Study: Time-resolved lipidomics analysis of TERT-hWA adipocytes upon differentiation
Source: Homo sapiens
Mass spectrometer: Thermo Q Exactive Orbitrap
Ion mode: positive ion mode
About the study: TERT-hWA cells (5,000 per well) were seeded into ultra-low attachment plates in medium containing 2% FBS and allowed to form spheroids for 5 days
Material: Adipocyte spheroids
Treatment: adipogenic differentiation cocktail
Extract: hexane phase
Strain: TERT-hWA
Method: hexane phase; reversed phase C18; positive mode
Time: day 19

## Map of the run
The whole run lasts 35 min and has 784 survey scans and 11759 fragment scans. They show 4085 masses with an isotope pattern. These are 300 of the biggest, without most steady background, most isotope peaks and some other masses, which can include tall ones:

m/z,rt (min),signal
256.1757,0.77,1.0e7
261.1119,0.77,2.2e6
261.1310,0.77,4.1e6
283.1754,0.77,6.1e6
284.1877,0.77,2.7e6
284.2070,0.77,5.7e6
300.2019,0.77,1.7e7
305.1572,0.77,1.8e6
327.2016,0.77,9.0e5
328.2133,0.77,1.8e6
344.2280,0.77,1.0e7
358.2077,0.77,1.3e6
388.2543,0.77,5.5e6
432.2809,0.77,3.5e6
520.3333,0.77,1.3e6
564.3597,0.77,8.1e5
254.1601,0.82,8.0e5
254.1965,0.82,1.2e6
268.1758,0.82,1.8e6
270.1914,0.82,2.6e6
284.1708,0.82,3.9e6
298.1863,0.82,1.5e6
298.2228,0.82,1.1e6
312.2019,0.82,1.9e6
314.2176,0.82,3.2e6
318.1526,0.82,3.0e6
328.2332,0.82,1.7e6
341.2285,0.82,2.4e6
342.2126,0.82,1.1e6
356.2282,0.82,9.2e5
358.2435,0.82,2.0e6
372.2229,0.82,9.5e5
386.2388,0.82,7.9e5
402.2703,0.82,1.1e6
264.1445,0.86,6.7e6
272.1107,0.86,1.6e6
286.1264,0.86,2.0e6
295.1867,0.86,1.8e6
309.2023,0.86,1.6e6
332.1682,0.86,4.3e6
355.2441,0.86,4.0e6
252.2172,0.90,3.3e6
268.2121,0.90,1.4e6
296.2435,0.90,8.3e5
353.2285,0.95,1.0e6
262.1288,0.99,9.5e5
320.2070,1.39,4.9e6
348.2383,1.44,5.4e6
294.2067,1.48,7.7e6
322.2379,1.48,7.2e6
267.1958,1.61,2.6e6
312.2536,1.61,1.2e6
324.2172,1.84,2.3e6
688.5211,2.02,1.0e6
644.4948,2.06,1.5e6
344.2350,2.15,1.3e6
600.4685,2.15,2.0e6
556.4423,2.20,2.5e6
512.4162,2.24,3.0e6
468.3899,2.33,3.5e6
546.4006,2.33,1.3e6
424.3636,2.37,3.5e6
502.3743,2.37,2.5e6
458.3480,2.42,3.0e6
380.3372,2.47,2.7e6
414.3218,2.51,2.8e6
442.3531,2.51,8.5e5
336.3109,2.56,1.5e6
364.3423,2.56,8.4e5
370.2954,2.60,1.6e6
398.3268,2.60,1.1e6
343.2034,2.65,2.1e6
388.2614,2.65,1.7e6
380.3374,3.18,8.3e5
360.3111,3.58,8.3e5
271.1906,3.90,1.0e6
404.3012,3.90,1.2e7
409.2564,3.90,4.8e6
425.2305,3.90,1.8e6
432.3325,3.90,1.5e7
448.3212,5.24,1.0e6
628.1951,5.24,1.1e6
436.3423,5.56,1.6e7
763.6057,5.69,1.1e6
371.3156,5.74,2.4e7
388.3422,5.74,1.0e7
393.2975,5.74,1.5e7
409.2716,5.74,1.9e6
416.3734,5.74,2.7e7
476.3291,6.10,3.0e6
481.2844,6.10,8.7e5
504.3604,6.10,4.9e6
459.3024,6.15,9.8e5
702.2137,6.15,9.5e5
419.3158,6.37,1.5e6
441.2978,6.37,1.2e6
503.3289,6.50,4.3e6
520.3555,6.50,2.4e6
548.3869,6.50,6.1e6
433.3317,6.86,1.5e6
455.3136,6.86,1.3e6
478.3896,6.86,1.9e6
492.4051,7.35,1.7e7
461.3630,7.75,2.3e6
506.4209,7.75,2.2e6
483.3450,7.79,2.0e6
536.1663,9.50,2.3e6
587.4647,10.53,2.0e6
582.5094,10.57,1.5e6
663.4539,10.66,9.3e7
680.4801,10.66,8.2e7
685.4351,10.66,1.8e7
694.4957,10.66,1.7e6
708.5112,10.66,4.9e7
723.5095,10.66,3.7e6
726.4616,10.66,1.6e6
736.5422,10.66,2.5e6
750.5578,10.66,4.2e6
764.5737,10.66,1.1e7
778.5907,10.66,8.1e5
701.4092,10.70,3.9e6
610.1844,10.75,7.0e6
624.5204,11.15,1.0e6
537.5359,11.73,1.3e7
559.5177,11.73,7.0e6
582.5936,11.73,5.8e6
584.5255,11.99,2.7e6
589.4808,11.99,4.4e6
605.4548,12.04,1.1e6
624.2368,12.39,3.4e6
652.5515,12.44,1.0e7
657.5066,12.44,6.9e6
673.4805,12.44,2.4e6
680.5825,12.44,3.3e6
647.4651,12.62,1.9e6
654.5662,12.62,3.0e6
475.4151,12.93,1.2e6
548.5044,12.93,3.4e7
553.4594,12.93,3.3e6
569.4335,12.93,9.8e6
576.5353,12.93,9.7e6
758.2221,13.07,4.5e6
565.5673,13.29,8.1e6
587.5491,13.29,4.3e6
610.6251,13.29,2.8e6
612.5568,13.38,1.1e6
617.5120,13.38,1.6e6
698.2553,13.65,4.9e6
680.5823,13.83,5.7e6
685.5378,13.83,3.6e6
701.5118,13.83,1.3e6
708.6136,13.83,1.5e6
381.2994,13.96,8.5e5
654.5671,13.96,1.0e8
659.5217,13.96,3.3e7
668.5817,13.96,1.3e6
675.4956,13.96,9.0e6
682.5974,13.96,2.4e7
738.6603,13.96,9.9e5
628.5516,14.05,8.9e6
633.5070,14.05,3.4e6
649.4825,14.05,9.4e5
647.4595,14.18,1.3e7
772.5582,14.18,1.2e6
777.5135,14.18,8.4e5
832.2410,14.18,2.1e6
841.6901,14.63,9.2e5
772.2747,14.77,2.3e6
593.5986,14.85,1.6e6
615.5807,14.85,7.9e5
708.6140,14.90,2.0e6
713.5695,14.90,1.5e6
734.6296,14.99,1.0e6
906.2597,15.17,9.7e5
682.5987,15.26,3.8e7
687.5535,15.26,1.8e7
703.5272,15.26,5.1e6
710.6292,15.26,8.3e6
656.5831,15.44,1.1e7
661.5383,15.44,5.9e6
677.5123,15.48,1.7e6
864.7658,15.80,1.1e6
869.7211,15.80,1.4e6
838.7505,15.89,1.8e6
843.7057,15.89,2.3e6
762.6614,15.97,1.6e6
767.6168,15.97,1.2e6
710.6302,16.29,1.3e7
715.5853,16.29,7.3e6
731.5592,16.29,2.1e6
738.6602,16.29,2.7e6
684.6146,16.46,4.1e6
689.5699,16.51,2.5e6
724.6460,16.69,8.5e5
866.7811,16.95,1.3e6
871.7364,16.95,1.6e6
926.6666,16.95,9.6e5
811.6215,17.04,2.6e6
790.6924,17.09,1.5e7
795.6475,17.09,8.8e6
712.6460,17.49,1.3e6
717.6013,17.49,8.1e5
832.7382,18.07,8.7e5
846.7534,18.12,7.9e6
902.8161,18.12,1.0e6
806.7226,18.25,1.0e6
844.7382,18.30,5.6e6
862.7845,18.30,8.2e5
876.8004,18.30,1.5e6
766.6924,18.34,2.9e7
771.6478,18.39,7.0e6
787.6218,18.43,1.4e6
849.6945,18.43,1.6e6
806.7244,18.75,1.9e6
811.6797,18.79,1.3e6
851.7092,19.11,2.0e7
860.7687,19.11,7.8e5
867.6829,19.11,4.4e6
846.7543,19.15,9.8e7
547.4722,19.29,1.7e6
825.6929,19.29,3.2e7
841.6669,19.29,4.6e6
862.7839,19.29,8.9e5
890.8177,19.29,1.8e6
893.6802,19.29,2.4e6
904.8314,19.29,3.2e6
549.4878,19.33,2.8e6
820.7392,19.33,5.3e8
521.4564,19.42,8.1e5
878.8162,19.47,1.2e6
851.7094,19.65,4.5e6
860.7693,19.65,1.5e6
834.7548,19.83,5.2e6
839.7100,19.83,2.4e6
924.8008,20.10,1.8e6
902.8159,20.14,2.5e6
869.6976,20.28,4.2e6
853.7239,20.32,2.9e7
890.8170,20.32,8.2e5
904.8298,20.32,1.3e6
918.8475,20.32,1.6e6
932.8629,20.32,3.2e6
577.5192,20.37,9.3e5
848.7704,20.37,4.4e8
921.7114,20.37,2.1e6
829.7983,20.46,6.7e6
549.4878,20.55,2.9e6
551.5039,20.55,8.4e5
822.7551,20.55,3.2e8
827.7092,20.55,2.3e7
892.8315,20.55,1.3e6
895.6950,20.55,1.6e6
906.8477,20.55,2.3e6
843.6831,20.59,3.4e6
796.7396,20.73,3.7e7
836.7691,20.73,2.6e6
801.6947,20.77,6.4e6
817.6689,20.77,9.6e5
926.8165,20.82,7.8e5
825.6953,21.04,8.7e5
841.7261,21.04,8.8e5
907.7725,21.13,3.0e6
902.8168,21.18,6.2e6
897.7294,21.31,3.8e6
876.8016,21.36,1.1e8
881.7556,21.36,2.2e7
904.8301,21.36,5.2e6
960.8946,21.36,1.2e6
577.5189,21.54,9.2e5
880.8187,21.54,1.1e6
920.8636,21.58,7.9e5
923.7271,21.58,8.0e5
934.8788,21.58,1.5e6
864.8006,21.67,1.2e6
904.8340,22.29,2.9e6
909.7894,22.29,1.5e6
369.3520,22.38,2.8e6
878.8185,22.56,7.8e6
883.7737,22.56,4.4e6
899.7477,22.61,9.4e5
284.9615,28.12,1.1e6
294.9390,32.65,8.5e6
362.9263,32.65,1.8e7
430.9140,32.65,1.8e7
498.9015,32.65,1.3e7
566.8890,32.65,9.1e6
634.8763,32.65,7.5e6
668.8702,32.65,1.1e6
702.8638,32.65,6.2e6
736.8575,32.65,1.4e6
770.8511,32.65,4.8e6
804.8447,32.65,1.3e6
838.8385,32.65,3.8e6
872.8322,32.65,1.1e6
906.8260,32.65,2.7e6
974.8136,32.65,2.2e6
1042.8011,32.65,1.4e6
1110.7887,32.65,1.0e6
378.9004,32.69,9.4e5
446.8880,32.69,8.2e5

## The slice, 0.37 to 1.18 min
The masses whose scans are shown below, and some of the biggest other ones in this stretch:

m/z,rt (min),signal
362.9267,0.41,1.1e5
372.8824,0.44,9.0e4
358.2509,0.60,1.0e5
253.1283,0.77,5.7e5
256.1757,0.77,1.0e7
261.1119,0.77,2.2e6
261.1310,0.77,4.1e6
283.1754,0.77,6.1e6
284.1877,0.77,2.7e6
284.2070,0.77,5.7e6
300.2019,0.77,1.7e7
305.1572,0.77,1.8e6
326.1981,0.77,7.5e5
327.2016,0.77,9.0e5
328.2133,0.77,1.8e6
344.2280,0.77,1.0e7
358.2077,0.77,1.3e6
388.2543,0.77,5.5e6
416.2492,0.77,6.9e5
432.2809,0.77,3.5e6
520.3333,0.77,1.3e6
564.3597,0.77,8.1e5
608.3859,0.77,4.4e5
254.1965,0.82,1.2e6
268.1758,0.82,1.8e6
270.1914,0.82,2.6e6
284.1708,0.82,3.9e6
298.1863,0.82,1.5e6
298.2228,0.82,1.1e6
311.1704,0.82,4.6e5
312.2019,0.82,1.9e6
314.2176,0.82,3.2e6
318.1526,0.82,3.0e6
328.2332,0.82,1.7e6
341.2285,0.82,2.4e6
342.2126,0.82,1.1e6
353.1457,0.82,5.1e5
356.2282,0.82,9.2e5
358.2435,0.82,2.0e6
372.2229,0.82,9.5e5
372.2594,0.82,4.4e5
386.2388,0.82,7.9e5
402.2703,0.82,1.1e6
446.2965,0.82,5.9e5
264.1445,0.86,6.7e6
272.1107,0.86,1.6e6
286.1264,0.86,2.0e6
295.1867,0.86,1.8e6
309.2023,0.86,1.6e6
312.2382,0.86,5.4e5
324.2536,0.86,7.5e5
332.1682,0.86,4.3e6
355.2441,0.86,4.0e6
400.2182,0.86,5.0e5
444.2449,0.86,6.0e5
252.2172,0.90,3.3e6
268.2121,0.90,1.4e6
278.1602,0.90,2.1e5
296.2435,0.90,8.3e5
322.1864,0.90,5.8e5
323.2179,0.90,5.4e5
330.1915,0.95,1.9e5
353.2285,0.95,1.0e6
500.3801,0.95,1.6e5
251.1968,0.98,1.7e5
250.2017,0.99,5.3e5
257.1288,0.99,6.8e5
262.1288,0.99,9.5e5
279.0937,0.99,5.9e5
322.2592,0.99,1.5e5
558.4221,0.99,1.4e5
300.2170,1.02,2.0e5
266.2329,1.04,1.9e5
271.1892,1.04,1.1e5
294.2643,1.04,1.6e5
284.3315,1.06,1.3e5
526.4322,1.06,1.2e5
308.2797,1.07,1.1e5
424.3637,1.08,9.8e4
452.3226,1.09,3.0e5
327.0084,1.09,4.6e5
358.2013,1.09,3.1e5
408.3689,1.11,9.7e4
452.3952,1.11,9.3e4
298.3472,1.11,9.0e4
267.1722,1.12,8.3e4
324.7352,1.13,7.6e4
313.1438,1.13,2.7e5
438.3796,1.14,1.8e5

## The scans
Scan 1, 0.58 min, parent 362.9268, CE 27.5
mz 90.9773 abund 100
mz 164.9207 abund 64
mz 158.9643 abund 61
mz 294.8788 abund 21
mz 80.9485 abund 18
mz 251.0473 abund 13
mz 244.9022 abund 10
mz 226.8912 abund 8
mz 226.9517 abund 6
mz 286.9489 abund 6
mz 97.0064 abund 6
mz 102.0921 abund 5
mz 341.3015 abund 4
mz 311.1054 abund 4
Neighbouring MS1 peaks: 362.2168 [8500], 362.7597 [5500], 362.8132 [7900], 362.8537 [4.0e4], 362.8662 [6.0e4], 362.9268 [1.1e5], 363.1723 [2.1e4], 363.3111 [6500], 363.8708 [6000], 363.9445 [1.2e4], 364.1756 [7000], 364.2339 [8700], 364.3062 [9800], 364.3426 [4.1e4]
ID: Reads as salt cluster ion. (p = 0.80) The spectrum may be mixed.

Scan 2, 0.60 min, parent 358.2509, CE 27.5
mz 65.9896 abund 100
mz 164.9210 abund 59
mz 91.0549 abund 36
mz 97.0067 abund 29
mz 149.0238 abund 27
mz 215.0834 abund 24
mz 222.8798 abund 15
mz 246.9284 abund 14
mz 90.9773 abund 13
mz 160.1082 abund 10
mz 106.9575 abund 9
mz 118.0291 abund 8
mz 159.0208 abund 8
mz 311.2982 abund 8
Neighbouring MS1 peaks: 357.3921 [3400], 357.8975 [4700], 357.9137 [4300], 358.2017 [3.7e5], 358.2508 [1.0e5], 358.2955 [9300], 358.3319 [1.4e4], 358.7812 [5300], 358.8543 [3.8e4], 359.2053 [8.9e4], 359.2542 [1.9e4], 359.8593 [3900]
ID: Low-mass fragments fit 160.1082 C6H14N3O2+, 91.0549 C7H7+. Formula: undetermined. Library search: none. The spectrum may be mixed.

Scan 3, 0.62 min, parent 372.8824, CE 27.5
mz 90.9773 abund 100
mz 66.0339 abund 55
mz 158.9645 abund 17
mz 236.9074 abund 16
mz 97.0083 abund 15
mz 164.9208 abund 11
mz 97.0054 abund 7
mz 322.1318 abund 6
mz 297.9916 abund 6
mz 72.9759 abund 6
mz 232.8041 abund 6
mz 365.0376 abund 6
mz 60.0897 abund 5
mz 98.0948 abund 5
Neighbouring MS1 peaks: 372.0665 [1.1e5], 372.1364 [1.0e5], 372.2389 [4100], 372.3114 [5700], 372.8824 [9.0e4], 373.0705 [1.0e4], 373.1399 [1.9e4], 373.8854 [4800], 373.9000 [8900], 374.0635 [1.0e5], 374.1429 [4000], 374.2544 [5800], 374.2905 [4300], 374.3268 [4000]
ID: Reads as inorganic or metal-containing ion. (p = 0.80)

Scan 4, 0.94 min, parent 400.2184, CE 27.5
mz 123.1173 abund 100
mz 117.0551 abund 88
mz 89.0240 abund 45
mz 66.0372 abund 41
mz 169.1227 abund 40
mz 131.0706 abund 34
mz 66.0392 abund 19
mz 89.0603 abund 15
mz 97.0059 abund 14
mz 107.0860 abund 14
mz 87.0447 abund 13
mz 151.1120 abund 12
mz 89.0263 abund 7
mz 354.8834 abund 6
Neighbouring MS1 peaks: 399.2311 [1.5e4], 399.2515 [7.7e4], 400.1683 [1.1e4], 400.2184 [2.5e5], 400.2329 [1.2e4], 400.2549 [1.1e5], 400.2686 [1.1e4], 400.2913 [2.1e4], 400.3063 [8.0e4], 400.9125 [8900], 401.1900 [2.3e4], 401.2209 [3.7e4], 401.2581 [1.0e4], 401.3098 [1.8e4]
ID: C16H34NO10+; most likely C16H30O10 as [M+NH4]+. No structure assigned. (p = 0.91). Likely class: Carboxylic acids and derivatives. This scan alone may not settle the call.
Fragment ions:
87.0447 C4H7O2+
89.0240 C3H5O3+
89.0603 C4H9O2+
107.0860 C8H11+
117.0551 C5H9O3+
123.1173 C9H15+
131.0706 C6H11O3+
151.1120 C10H15O+
169.1227 C10H17O2+
Candidates for C16H30O10 [M+NH4]+, with the chance of each:
CCOC(=O)OCCOCCOCCOCCOCCOC(=O)OCC (in silico), p=8%
COC(=O)COCCOCCOCCOCCOCCOCC(=O)OC, p=7%
none of these, p=85%

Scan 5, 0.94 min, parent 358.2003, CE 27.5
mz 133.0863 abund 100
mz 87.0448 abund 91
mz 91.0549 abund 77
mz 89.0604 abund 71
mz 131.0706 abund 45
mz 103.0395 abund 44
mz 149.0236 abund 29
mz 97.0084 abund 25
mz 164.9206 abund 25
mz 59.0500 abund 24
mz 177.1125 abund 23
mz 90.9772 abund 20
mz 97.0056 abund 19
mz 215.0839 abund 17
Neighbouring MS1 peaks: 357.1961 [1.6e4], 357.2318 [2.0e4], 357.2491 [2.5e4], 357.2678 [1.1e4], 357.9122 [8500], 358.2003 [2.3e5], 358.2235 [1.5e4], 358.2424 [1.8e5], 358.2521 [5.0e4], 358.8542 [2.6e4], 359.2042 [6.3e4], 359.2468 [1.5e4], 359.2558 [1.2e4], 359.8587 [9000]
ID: Ion formula probably C21H28NO4+. This scan alone may not settle the call. (p = 0.70) The spectrum may be mixed.
Fragment ions:
59.0500 C3H7O+
87.0448 C4H7O2+
91.0549 C7H7+
103.0395 C4H7O3+
131.0706 C6H11O3+
149.0236 C8H5O3+

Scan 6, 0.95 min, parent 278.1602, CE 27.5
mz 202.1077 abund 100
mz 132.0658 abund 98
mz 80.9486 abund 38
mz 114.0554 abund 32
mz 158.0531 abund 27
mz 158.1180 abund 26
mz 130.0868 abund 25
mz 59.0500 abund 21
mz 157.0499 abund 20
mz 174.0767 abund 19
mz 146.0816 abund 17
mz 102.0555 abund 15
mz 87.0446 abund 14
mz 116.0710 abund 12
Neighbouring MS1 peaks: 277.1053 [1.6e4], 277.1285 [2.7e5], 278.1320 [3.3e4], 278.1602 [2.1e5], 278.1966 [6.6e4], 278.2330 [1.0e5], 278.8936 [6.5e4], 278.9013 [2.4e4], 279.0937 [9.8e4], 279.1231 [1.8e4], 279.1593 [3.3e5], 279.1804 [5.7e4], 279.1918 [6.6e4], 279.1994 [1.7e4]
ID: Ion formula probably C12H24NO6+. (p = 0.78) Likely class: Carboxylic acids and derivatives. The spectrum may be mixed.
Fragment ions:
59.0500 C3H7O+
87.0446 C4H7O2+
102.0555 C4H8NO2+
114.0554 C5H8NO2+
116.0710 C5H10NO2+
130.0868 C6H12NO2+
132.0658 C5H10NO3+
146.0816 C6H12NO3+
158.1180 C8H16NO2+
174.0767 C7H12NO4+
202.1077 C9H16NO4+ loss of C3H8O2

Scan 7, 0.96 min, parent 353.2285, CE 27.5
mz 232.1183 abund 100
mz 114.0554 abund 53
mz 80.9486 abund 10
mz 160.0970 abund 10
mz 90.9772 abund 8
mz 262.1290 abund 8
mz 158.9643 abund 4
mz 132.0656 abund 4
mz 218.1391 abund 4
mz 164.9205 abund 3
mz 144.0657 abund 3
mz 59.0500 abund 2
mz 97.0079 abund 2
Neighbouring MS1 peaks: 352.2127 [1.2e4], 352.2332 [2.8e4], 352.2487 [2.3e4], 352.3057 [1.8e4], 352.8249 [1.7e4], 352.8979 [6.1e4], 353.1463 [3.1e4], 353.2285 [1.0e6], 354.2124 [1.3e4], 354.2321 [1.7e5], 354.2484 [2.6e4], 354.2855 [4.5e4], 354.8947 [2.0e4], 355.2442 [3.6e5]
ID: Ion formula probably C15H33N2O7+. Another ion of the same compound would help confirm this. Much of the strong signal is not assigned to this ion.

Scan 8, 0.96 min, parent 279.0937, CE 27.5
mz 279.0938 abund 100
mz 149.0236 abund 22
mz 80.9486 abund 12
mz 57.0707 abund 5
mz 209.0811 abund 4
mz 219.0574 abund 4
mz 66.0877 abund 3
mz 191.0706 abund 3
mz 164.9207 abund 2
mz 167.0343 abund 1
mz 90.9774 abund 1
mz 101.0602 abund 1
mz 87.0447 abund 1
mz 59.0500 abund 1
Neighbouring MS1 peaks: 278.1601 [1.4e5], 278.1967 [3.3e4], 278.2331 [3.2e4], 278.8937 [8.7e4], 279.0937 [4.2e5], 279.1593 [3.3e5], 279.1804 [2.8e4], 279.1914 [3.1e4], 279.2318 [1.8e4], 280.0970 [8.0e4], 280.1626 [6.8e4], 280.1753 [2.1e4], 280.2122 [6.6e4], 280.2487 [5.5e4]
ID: Ion formula probably C18H16OP+. The spectrum may be mixed.

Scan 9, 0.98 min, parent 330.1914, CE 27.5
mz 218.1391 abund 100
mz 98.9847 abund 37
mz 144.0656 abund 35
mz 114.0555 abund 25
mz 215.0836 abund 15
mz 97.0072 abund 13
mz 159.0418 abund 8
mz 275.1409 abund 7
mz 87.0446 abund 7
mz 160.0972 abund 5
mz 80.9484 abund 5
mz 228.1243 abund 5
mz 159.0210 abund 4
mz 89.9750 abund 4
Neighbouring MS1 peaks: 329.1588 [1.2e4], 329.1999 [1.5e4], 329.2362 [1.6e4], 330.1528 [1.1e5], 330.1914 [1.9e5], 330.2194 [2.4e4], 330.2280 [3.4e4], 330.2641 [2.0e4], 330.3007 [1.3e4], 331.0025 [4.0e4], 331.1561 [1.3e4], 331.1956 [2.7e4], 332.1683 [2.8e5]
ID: Ion formula probably C16H28NO6+. (p = 0.65) The spectrum may be mixed.
Fragment ions:
87.0446 C4H7O2+
114.0555 C5H8NO2+
144.0656 C6H10NO3+
160.0972 C7H14NO3+
218.1391 C10H20NO4+
228.1243 C11H18NO4+

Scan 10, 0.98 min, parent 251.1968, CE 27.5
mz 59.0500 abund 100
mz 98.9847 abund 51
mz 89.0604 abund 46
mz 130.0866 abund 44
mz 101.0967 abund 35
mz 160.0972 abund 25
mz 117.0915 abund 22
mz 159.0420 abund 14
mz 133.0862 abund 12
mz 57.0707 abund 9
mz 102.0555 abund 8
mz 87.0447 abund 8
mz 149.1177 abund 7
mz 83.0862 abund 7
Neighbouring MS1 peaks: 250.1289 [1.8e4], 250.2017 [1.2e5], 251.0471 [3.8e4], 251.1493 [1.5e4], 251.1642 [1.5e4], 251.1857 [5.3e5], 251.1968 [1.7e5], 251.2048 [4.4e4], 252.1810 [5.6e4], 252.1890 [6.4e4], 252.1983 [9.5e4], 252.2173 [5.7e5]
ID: Low-mass fragments fit 149.1177 C7H17O3+, 133.0862 C6H13O3+, 117.0915 C6H13O2+, 101.0967 C6H13O+, 89.0604 C4H9O2+. Formula: undetermined. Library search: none. The spectrum may be mixed.

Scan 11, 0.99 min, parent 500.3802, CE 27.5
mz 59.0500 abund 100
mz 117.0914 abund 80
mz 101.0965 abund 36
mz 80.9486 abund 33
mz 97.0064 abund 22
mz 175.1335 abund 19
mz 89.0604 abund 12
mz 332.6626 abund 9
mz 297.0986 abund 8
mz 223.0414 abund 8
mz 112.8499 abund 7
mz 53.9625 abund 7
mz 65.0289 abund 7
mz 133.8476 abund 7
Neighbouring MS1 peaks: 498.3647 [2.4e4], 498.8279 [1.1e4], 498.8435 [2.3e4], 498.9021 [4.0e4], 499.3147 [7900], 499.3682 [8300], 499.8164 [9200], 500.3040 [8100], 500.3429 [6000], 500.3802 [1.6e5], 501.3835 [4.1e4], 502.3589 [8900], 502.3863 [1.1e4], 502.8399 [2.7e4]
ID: [M+NH4]+ of C24H50O9, probably PPG (8), CC(O)COC(C)COC(C)COC(C)COC(C)COC(C)COC(C)COC(C)CO. (p = 0.85). Likely class: Organooxygen compounds.
Fragment ions:
59.0500 C3H7O+
89.0604 C4H9O2+ (*COC(C)CO)
101.0965 C6H13O+
117.0914 C6H13O2+
175.1335 C9H19O3+
Candidates for C24H50O9 [M+NH4]+, with the chance of each:
PPG (8), CC(O)COC(C)COC(C)COC(C)COC(C)COC(C)COC(C)COC(C)CO, p=85%
none of these, p=15%

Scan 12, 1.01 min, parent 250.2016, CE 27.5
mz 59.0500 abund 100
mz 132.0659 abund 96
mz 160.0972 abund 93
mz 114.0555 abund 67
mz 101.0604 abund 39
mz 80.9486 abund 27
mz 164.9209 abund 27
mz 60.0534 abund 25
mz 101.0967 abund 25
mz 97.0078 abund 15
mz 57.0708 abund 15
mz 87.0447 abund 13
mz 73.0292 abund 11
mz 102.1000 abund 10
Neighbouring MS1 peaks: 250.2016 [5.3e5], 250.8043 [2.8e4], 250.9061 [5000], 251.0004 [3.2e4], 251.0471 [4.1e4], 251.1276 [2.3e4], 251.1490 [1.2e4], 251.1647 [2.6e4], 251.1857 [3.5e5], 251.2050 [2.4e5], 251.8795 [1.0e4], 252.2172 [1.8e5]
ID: Low-mass fragments fit 101.0967 C6H13O+. Formula: undetermined. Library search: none.

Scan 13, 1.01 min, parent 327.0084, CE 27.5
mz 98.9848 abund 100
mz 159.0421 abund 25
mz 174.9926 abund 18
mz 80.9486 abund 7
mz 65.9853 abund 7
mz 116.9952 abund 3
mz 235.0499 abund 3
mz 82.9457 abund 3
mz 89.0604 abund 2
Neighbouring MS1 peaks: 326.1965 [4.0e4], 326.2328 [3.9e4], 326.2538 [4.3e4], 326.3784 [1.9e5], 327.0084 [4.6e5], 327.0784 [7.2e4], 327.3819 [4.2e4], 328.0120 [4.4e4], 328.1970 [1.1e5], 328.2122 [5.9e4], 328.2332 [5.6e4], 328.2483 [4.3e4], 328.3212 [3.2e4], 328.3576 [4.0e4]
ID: Ion formula probably C9H19Cl3O4P+.

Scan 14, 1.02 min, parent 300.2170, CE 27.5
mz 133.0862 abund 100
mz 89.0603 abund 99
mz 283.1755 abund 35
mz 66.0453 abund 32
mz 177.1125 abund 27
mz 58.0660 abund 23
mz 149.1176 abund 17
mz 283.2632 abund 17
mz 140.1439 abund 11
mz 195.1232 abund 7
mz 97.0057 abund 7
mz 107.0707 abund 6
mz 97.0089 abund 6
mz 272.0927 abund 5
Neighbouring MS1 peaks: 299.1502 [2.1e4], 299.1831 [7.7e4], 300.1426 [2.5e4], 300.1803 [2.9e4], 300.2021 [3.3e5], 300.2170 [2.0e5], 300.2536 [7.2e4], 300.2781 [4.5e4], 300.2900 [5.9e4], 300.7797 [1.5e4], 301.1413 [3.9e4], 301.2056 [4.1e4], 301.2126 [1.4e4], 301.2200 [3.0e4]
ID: The ion is C16H30NO4+. This scan alone may not settle the call. (p = 0.94) The spectrum may be mixed.
Fragment ions:
107.0707 C4H11O3+
149.1176 C7H17O3+

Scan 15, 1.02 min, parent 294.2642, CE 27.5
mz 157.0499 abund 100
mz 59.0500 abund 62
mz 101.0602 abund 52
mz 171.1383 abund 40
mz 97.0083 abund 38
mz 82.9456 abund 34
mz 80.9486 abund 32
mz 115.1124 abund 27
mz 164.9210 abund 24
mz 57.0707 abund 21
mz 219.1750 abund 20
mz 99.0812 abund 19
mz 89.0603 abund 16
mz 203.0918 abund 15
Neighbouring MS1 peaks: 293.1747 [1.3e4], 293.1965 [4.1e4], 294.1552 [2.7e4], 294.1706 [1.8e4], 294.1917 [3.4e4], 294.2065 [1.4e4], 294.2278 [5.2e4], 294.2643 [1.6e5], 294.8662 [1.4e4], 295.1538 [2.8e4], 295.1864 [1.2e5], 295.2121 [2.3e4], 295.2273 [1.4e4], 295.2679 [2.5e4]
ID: Ion formula probably C15H36NO4+. The spectrum may be mixed.

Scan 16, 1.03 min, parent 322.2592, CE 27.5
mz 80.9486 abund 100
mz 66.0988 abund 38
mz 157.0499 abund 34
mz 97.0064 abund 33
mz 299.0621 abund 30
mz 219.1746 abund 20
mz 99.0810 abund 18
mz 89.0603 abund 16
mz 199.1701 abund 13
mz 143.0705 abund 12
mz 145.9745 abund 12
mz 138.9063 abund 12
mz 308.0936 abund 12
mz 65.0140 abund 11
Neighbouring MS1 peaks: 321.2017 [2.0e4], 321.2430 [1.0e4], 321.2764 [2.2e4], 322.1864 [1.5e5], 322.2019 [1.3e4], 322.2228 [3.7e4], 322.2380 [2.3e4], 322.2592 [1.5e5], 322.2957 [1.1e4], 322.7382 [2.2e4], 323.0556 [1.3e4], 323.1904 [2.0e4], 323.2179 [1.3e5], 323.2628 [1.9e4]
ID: Ion formula probably C16H36NO5+. This spectrum alone may not be enough to confirm it. Much of the strong signal is not assigned to this ion. The spectrum may be mixed.

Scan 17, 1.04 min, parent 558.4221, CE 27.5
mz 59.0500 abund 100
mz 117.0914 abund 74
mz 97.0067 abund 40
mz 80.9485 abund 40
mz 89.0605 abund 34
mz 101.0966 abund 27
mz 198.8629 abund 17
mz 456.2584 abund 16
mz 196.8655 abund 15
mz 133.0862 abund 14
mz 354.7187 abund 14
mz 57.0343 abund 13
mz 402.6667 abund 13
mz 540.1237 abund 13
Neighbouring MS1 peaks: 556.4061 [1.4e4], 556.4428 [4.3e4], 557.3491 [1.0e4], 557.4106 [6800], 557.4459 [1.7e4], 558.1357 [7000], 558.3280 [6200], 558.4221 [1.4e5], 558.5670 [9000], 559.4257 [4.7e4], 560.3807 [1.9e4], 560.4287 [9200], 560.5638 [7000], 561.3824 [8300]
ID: [M+NH4]+ of C27H56O10, probably PPG (9), CC(O)COC(C)COC(C)COC(C)COC(C)COC(C)COC(C)COC(C)COC(C)CO. (p = 0.72). Likely class: Organooxygen compounds.
Fragment ions:
57.0343 C3H5O+
59.0500 C3H7O+
89.0605 C4H9O2+ (*COC(C)CO)
101.0966 C6H13O+
117.0914 C6H13O2+
133.0862 C6H13O3+
Candidates for C27H56O10 [M+NH4]+, with the chance of each:
PPG (9), CC(O)COC(C)COC(C)COC(C)COC(C)COC(C)COC(C)COC(C)COC(C)CO, p=72%
none of these, p=28%

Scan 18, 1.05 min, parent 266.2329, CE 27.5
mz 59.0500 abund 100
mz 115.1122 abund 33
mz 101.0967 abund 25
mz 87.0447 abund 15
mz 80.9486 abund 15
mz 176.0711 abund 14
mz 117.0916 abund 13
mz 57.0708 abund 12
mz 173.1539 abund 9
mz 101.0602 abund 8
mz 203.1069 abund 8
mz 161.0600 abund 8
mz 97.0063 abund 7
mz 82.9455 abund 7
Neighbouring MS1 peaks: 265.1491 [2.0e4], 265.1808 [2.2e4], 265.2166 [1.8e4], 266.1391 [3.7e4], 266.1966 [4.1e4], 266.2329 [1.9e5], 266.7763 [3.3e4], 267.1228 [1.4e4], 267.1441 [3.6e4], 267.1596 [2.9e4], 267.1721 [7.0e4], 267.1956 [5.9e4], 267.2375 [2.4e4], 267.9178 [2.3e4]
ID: [M+NH4]+ of C13H28O4; a weak lead is Tri(propylene glycol) butyl ether, CCCCOCC(C)OCC(C)OCC(C)O or something close to it. (p = 0.52). Likely class: Organooxygen compounds.
Fragment ions:
57.0708 C4H9+
59.0500 C3H7O+
87.0447 C4H7O2+
101.0602 C5H9O2+
101.0967 C6H13O+
115.1122 C7H15O+
117.0916 C6H13O2+
173.1539 C10H21O2+
Candidates for C13H28O4 [M+NH4]+, with the chance of each:
Tri(propylene glycol) butyl ether, CCCCOCC(C)OCC(C)OCC(C)O, p=35%
3-[3-(3-butoxypropoxy)propoxy]propan-1-ol, CCCCOCCCOCCCOCCCO, p=14%
none of these, p=51%

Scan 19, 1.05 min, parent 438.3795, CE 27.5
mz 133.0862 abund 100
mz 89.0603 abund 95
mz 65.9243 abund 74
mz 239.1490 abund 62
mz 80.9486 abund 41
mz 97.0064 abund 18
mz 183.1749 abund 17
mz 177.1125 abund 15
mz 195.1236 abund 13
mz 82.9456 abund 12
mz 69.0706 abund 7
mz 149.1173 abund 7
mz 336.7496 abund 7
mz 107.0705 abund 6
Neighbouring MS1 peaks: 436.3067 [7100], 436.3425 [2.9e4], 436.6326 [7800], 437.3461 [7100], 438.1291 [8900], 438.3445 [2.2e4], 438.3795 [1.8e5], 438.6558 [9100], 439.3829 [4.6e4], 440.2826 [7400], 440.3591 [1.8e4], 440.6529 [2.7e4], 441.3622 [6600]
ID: C23H52NO6+; most likely C23H48O6 as [M+NH4]+. No structure assigned. (p = 0.81). Likely class: Organooxygen compounds.
Fragment ions:
69.0706 C5H9+
107.0705 C4H11O3+
149.1173 C7H17O3+
183.1749 C12H23O+
195.1236 C8H19O5+
239.1490 C10H23O6+
Candidates for C23H48O6 [M+NH4]+, with the chance of each:
2-[2-[2-[2-(2-tridecoxyethoxy)ethoxy]ethoxy]ethoxy]ethanol, CCCCCCCCCCCCCOCCOCCOCCOCCOCCO, p=14%
CCCCCCCCCCCC(C)OCCOCCOCCOCCOCCO (in silico), p=8%
none of these, p=78%

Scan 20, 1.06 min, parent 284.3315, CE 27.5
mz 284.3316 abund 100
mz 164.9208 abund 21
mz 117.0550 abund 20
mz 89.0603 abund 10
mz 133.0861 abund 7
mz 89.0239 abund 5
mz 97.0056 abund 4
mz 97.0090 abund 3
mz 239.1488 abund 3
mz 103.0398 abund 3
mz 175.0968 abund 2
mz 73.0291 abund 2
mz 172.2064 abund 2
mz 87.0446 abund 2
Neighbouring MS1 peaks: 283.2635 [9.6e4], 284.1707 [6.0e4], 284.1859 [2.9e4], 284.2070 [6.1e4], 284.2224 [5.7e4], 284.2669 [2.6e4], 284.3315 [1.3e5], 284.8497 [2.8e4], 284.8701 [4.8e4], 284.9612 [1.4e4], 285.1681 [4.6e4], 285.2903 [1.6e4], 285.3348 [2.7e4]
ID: Ion formula probably C19H42N+. This spectrum alone may not be enough to confirm it. The spectrum may be mixed.

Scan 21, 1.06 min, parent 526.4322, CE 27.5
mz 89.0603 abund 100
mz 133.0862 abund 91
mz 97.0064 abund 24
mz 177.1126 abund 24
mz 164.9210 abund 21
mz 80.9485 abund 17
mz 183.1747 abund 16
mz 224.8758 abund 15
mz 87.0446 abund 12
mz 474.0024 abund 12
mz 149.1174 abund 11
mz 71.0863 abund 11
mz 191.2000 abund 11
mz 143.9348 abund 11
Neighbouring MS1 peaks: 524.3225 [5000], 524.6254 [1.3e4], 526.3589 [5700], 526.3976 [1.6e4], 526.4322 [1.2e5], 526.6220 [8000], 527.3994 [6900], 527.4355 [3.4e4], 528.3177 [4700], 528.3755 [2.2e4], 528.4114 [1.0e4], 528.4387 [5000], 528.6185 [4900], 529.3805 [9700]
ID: C27H60NO8+; most likely C27H56O8 as [M+NH4]+. No structure assigned. (p = 0.82). Likely class: Organooxygen compounds.
Fragment ions:
71.0863 C5H11+
87.0446 C4H7O2+
149.1174 C7H17O3+
183.1747 C12H23O+
Candidates for C27H56O8 [M+NH4]+, with the chance of each:
CCCCCCCCCCCCCOCCOCCOCCOCCOCCOCCOCCO, p=44%
CC(C)CCCCCCCCCCOCCOCCOCCOCCOCCOCCOCCO, p=8%
none of these, p=48%

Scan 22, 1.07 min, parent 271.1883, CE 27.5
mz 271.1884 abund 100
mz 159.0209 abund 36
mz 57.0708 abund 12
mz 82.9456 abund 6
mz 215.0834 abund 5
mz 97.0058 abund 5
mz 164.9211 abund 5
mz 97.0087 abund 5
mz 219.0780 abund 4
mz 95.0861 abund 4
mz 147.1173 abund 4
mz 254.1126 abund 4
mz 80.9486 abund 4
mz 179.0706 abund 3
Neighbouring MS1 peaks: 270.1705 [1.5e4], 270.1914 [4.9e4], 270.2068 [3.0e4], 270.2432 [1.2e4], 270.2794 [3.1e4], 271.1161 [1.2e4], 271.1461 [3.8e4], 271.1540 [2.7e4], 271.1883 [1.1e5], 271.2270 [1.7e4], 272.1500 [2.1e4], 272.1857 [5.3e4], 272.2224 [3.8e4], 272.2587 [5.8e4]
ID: Appears at about the same time as scan 18, and the two masses fit one molecule, C13H28O4, as [M+NH4]+ there and [M+Na]+ here. Going by this scan only: Formula: undetermined. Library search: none. The spectrum may be mixed.

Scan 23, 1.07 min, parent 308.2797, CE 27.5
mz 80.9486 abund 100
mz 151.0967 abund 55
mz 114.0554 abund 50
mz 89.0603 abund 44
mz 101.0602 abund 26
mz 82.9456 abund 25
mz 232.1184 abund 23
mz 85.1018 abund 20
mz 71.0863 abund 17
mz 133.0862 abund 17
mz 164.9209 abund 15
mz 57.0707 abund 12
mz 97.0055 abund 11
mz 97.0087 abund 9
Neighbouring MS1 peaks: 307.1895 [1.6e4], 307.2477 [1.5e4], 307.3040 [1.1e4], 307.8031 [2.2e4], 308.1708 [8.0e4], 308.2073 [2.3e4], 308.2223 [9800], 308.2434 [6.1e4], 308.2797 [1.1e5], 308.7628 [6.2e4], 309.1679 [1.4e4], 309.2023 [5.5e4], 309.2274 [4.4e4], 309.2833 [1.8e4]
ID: C16H38NO4+; most likely C16H34O4 as [M+NH4]+. No structure assigned. The spectrum may be mixed.

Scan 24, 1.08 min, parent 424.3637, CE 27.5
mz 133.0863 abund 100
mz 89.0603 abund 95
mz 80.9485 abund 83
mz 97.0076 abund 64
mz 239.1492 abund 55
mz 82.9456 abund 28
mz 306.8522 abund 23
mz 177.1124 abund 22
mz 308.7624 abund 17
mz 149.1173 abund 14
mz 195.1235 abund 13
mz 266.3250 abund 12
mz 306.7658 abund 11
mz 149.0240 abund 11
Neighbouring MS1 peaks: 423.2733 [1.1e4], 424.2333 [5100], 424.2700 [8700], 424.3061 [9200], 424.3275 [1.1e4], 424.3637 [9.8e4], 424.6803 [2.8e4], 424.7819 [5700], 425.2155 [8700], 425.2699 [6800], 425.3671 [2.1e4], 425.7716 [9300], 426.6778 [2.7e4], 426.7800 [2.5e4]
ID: Likely Laureth-5, CCCCCCCCCCCCOCCOCCOCCOCCOCCO or a close isomer (C22H46O6, [M+NH4]+). (p = 0.73). Likely class: Organooxygen compounds.
Fragment ions:
149.1173 C7H17O3+
195.1235 C8H19O5+
239.1492 C10H23O6+

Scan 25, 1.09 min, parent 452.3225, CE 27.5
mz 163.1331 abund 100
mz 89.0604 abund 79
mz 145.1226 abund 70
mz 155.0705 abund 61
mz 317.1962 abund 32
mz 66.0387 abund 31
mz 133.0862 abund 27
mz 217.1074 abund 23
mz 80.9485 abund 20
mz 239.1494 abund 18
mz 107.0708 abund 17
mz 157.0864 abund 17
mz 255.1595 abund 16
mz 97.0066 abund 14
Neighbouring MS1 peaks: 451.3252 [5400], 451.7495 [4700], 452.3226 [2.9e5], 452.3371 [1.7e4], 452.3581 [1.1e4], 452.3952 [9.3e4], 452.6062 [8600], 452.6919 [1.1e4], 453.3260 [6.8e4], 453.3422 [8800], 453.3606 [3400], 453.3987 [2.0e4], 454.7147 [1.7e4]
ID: [M+NH4]+ of C22H42O8, probably Bis[2-(2-butoxyethoxy)ethyl] hexandioate, CCCCOCCOCCOC(=O)CCCCC(=O)OCCOCCOCCCC. (p = 0.71).
Fragment ions:
89.0604 C4H9O2+
107.0708 C4H11O3+
133.0862 C6H13O3+
145.1226 C8H17O2+ (*CCOCCOCCCC)
155.0705 C8H11O3+
157.0864 C8H13O3+
163.1331 C8H19O3+ (*OCCOCCOCCCC)
217.1074 C10H17O5+
239.1494 C10H23O6+
Candidates for C22H42O8 [M+NH4]+, with the chance of each:
Bis[2-(2-butoxyethoxy)ethyl] hexandioate, CCCCOCCOCCOC(=O)CCCCC(=O)OCCOCCOCCCC, p=71%
none of these, p=29%

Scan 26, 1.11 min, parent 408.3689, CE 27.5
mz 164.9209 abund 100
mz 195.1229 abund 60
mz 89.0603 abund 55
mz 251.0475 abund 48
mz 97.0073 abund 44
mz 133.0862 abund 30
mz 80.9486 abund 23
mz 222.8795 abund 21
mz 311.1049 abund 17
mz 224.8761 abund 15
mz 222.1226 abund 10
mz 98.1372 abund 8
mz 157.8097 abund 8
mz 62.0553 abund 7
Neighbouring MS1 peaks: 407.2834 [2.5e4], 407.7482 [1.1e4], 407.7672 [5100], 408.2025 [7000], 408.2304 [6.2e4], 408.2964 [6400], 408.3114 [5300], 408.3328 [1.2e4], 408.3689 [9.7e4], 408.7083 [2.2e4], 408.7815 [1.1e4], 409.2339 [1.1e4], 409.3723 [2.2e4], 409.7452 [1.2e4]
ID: Ion formula probably C22H50NO5+. This spectrum alone may not be enough to confirm it. Much of the strong signal is not assigned to this ion. The spectrum may be mixed.

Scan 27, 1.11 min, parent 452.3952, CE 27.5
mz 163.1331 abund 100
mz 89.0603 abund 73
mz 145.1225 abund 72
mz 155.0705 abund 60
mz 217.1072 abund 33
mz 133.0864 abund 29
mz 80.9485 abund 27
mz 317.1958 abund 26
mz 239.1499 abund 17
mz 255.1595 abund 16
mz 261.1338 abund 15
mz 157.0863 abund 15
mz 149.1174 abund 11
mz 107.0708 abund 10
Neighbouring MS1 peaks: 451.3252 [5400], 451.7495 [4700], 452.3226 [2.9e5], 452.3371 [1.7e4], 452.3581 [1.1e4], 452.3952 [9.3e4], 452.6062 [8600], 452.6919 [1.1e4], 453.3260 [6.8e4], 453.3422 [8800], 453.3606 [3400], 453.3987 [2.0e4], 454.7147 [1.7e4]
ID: C24H54NO6+; most likely C24H50O6 as [M+NH4]+. No structure assigned. (p = 0.76) The spectrum may be mixed.
Fragment ions:
107.0708 C4H11O3+
145.1225 C8H17O2+
149.1174 C7H17O3+
155.0705 C8H11O3+
157.0863 C8H13O3+
163.1331 C8H19O3+
239.1499 C10H23O6+
Candidates for C24H50O6 [M+NH4]+, with the chance of each:
CCCCCCCCCCCCCCOCCOCCOCCOCCOCCO, p=19%
CCCCCCCCCCOCCOCCOCCOCCOCCOCCCC, p=9%
none of these, p=72%

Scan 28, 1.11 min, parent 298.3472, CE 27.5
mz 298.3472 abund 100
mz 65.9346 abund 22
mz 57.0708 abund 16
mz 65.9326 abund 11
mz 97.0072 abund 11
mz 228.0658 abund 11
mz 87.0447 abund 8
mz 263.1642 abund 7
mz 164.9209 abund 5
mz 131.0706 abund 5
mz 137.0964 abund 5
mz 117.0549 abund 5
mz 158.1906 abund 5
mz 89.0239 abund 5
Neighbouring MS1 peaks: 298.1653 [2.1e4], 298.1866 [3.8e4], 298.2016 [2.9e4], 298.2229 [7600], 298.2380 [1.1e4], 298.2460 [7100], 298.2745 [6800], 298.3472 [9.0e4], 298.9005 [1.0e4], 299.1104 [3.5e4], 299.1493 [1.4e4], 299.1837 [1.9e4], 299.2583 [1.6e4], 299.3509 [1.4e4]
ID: Ion formula probably C20H44N+. The spectrum may be mixed.

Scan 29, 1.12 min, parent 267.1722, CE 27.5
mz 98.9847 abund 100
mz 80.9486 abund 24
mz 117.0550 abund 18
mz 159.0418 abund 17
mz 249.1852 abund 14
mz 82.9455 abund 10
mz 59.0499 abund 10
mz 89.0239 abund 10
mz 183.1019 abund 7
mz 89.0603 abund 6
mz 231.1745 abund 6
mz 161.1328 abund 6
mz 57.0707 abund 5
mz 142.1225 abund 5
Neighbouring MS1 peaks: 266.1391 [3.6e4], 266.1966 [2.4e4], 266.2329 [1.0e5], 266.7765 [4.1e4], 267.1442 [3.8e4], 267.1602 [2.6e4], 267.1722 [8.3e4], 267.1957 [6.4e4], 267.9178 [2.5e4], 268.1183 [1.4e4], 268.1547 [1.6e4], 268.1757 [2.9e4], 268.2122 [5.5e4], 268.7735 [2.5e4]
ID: Low-mass fragments fit 161.1328 C12H17+, 117.0550 C5H9O3+, 89.0603 C4H9O2+, 89.0239 C3H5O3+, 59.0499 C3H7O+. Candidate ion formulas, none certain: C13H28ClO3+ 0.27. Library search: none. The spectrum may be mixed.

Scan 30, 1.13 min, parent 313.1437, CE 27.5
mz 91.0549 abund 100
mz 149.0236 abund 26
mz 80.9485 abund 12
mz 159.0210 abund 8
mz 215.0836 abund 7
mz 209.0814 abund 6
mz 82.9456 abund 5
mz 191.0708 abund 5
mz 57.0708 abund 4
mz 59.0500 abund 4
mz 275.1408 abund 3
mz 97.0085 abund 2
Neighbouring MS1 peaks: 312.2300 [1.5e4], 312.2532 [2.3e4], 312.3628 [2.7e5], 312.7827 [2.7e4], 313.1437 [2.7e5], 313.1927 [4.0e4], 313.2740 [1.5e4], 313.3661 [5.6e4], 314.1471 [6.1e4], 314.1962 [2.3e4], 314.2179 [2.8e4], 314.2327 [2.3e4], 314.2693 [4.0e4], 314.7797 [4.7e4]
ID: Likely Benzyl butyl phthalate, CCCCOC(=O)c1ccccc1C(=O)OCc1ccccc1 or a close isomer (C19H20O4, [M+H]+). (p = 0.82). Likely class: Benzene and substituted derivatives.
Fragment ions:
57.0708 C4H9+
91.0549 C7H7+
149.0236 C8H5O3+
191.0708 C11H11O3+
209.0814 C11H13O4+

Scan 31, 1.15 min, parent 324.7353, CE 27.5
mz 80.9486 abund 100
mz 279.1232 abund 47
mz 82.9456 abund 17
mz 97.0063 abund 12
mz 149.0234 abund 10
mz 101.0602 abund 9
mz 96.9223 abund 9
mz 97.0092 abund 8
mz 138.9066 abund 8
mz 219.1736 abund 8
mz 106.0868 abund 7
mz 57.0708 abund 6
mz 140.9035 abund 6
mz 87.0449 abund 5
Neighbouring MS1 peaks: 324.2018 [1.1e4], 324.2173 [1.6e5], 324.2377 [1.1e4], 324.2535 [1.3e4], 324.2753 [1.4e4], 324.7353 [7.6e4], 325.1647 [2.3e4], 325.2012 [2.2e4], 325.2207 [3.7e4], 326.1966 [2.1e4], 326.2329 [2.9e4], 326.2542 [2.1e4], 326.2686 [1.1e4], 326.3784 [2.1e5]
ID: Low-mass fragments fit 106.0868 C4H12NO2+, 101.0602 C5H9O2+. Formula: undetermined. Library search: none. The spectrum may be mixed.

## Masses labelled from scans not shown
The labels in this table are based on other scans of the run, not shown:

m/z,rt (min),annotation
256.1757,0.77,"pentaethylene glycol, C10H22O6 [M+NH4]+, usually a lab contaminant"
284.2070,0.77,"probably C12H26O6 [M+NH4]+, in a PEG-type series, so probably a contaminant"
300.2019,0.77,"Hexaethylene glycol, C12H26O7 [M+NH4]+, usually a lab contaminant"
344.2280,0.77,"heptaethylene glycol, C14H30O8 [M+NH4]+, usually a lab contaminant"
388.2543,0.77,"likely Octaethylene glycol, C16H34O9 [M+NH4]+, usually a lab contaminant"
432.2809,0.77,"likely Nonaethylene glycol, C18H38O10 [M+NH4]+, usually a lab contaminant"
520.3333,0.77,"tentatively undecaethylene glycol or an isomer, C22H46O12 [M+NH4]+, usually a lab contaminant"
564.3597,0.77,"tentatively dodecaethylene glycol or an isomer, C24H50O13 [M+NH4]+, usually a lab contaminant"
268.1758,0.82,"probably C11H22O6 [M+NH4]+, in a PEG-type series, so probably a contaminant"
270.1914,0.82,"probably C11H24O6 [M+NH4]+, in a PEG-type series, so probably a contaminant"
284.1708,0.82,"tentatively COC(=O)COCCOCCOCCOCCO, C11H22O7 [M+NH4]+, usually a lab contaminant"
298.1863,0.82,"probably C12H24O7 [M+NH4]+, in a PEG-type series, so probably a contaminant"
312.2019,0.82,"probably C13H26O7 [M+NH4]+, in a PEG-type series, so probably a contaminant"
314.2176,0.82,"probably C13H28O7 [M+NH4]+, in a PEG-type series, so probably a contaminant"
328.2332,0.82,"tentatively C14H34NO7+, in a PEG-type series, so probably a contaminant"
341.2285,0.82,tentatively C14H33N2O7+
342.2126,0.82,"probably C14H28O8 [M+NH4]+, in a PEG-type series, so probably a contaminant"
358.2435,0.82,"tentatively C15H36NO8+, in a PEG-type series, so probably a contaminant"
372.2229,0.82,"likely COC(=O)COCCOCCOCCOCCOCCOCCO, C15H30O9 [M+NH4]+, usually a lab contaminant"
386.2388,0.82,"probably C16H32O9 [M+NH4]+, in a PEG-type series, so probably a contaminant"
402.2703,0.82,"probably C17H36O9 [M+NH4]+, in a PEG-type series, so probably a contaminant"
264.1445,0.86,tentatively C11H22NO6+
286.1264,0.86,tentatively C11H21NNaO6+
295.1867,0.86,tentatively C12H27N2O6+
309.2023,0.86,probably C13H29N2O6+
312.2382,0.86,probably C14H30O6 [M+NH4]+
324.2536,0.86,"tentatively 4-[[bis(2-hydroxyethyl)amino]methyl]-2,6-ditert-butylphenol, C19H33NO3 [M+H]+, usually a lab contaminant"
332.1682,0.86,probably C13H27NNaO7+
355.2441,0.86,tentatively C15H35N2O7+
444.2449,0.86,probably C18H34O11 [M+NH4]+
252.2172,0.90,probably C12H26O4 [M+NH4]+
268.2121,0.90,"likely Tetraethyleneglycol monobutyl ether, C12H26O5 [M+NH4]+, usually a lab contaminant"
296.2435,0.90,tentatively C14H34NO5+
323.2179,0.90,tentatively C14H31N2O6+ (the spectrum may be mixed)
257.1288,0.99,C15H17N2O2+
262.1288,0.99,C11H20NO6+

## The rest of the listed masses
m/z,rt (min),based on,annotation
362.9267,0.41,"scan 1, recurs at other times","probably a salt cluster ion (perhaps background, or a peak's tail)"
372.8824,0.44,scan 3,probably an inorganic or metal-containing ion
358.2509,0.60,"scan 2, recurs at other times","no label (perhaps background, or a peak's tail)"
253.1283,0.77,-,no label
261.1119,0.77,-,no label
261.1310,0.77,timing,"probably [M+Na]+ of the molecule that gives 256.1757 (pentaethylene glycol), usually a lab contaminant"
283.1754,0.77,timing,"probably [M+H]+ of the molecule that gives 300.2019 (Hexaethylene glycol), usually a lab contaminant"
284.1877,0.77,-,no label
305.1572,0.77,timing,"probably [M+Na]+ of the molecule that gives 300.2019 (Hexaethylene glycol), usually a lab contaminant"
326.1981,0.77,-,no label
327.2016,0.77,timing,"probably [M+H]+ of the molecule that gives 344.2280 (heptaethylene glycol), usually a lab contaminant"
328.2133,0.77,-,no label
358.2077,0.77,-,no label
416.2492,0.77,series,"probably a PEG-type polymer or detergent, in a series with steps of C2H4O"
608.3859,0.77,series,"probably a PEG-type polymer or detergent, in a series with steps of C2H4O"
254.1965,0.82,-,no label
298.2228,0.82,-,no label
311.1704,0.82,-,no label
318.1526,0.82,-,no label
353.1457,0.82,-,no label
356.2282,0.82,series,"probably a PEG-type polymer or detergent, in a series with steps of C2H4O"
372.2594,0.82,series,"probably a PEG-type polymer or detergent, in a series with steps of C2H4O"
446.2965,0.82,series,"probably a PEG-type polymer or detergent, in a series with steps of C2H4O"
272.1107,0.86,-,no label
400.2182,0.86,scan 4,probably C16H30O10 [M+NH4]+
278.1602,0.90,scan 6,tentatively C12H24NO6+ (the spectrum may be mixed)
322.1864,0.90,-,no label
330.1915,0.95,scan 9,tentatively C16H28NO6+ (the spectrum may be mixed)
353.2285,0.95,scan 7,tentatively C15H33N2O7+ (the spectrum may be mixed)
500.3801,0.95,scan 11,"likely PPG (8), C24H50O9 [M+NH4]+, usually a lab contaminant"
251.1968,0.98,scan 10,no label
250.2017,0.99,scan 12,no label
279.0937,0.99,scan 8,tentatively C18H16OP+ (the spectrum may be mixed)
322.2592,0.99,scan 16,tentatively C16H36NO5+ (the spectrum may be mixed)
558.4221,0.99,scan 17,"likely PPG (9), C27H56O10 [M+NH4]+, usually a lab contaminant"
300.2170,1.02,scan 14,probably C16H30NO4+ (the spectrum may be mixed)
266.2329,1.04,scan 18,"tentatively Tri(propylene glycol) butyl ether or an isomer, C13H28O4 [M+NH4]+, usually a lab contaminant"
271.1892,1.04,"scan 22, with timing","probably [M+Na]+ of the molecule that gives 266.2329 (tentatively Tri(propylene glycol) butyl ether or an isomer), usually a lab contaminant"
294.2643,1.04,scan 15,tentatively C15H36NO4+ (the spectrum may be mixed)
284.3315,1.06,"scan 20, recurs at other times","tentatively C19H42N+ (the spectrum may be mixed) (perhaps background, or a peak's tail)"
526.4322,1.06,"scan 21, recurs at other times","probably C27H56O8 [M+NH4]+ (perhaps background, or a peak's tail)"
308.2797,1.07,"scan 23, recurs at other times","probably C16H34O4 [M+NH4]+ (the spectrum may be mixed) (perhaps background, or a peak's tail)"
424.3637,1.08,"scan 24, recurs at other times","likely Laureth-5 or an isomer, C22H46O6 [M+NH4]+, usually a lab contaminant (perhaps background, or a peak's tail)"
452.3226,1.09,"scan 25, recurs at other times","likely Bis[2-(2-butoxyethoxy)ethyl] hexandioate, C22H42O8 [M+NH4]+, usually a lab contaminant (perhaps background, or a peak's tail)"
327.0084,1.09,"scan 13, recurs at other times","tentatively C9H19Cl3O4P+ (perhaps background, or a peak's tail)"
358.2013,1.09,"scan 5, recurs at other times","tentatively C21H28NO4+ (the spectrum may be mixed) (perhaps background, or a peak's tail)"
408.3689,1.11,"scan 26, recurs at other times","tentatively C22H50NO5+ (the spectrum may be mixed) (perhaps background, or a peak's tail)"
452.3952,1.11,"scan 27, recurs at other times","probably C24H50O6 [M+NH4]+ (the spectrum may be mixed) (perhaps background, or a peak's tail)"
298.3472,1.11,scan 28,tentatively C20H44N+ (the spectrum may be mixed)
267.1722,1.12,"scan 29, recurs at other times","no label (perhaps background, or a peak's tail)"
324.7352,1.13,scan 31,no label
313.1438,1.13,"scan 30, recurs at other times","likely Benzyl butyl phthalate or an isomer, C19H20O4 [M+H]+, usually a lab contaminant (perhaps background, or a peak's tail)"
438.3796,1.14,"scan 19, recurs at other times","probably C23H48O6 [M+NH4]+ (perhaps background, or a peak's tail)"

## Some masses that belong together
- At 0.77 min, 3 masses probably come from one molecule, Hexaethylene glycol (C12H26O7), usually a lab contaminant: 300.2019 [M+NH4]+, 283.1754 [M+H]+ and 305.1572 [M+Na]+.
- At 0.77 min, 2 masses probably come from one molecule, pentaethylene glycol (C10H22O6), usually a lab contaminant: 256.1757 [M+NH4]+ and 261.1310 [M+Na]+.
- At 0.77 min, 2 masses probably come from one molecule, heptaethylene glycol (C14H30O8), usually a lab contaminant: 344.2280 [M+NH4]+ and 327.2016 [M+H]+.
- At 1.04 min, 2 masses probably come from one molecule, tentatively Tri(propylene glycol) butyl ether or an isomer (C13H28O4), usually a lab contaminant: 266.2329 [M+NH4]+ and 271.1892 [M+Na]+.